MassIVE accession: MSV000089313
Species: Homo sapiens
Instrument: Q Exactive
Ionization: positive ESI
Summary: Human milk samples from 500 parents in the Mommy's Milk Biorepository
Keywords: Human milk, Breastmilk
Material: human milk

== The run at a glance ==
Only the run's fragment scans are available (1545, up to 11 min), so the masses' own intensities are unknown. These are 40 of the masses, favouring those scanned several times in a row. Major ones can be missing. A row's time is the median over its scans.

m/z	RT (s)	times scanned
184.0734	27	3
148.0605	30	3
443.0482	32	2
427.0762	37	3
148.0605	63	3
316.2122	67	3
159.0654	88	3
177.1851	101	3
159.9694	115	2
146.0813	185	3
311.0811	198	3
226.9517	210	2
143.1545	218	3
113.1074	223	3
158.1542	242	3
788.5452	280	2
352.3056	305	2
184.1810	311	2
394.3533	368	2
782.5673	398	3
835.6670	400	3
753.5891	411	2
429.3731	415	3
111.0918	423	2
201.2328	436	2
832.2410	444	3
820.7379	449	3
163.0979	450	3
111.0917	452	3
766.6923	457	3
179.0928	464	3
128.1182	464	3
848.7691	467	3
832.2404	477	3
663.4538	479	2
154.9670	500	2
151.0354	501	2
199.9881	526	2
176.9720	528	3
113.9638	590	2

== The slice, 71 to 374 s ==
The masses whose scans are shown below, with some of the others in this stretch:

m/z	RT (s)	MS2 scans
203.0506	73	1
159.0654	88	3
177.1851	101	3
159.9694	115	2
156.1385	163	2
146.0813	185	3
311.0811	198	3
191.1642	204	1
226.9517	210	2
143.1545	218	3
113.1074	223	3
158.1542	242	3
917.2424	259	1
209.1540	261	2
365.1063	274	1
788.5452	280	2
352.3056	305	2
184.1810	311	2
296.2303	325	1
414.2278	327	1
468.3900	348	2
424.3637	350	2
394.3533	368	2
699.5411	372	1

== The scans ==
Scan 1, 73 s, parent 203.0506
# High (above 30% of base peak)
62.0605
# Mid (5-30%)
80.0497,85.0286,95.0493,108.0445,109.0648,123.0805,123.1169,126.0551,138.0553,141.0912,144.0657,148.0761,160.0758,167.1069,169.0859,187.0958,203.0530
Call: Fragments with one fitting formula: 138.0553 C7H8NO2+, 126.0551 C6H8NO2+, 108.0445 C6H6NO+, 95.0493 C6H7O+, 62.0605 C2H8NO+. No formula scored well. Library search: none.

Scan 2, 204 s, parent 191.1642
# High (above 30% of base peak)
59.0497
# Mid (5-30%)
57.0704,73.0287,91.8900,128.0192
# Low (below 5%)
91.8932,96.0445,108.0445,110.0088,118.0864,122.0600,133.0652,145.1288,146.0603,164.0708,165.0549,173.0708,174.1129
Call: C10H23O3+; most likely C10H22O3 as [M+H]+. No structure assigned. Class: Organooxygen compounds. A better scan would help confirm this.
Ranked candidates for C10H22O3 [M+H]+: 1-(1-butoxypropan-2-yloxy)propan-2-ol, CCCCOCC(C)OCC(C)O 0.19 | 3-(3-butoxypropoxy)propan-1-ol, CCCCOCCCOCCCO (in silico) 0.04 | 2-(2-butoxypropoxy)propan-1-ol, CCCCOC(C)COC(C)CO 0.04 | not listed 0.73

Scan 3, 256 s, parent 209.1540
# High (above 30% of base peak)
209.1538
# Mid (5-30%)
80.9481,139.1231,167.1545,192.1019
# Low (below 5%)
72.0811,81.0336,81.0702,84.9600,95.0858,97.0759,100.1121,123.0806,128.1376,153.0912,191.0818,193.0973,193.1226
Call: Neutral losses: C4H8 to 153.0912. Best ion formula, uncertain: C13H21O2+. A better scan would help confirm this.

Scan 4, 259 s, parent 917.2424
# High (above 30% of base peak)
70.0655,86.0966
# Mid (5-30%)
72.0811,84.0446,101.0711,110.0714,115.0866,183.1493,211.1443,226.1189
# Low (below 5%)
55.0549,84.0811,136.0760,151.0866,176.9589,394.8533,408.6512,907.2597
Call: Fragments with one fitting formula: 115.0866 C5H11N2O+, 86.0966 C5H12N+, 84.0446 C4H6NO+, 72.0811 C4H10N+, 70.0655 C4H8N+. Often a marker: 86.0966 (leucine or isoleucine immonium), 84.0446 (glutamate or glutamine fragment), 70.0655 (proline immonium); isomers are possible. No formula scored well. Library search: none.

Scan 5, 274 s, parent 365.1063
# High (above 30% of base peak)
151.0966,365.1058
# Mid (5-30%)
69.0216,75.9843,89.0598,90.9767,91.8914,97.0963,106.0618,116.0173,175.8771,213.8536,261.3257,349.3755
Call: Fragments with one fitting formula: 151.0966 C6H15O4+, 89.0598 C4H9O2+. Often a marker: 89.0598 (polyethylene glycol unit); isomers are possible. No formula scored well. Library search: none.

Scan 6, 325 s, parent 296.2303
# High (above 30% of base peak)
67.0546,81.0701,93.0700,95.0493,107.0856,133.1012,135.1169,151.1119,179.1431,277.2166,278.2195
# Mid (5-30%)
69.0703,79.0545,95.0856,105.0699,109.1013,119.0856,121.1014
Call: Tentatively the lipid FA 18:3;O (C18H30O3, [M+H]+). What was isolated is the M+1 isotope of that ion.

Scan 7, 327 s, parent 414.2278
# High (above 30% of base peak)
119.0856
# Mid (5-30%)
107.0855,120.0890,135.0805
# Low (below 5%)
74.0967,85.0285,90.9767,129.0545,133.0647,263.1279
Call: C24H32NO5+; most likely C24H28O5 as [M+NH4]+. No structure assigned.

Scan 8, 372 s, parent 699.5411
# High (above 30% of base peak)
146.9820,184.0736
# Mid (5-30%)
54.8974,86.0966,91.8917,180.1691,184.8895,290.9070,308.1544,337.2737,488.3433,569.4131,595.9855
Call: Best ion formula, uncertain: C37H77N2NaO6P+. This ion alone may not settle the call.

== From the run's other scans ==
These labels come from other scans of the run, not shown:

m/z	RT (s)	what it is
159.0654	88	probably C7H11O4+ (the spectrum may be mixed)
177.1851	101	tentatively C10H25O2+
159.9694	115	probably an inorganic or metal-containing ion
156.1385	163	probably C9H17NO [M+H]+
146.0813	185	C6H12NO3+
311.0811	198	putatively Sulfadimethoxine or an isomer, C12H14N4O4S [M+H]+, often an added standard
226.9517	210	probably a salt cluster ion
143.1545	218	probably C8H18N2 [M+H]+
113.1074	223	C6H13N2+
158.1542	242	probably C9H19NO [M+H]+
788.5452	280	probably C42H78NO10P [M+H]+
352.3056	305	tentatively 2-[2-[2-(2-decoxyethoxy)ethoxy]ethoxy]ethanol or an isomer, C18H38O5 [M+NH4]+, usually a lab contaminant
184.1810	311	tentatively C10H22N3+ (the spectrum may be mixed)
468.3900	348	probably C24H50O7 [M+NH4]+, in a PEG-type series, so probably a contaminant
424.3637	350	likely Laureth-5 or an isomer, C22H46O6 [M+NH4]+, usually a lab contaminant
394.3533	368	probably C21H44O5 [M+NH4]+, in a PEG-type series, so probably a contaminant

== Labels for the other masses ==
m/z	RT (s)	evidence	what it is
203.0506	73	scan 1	unknown
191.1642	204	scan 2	probably C10H22O3 [M+H]+
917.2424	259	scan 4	unknown
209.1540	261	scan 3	tentatively C13H21O2+
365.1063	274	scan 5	unknown
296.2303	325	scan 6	perhaps an isotope peak of C18H31O3+
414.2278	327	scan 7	probably C24H28O5 [M+NH4]+
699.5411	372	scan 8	tentatively C37H77N2NaO6P+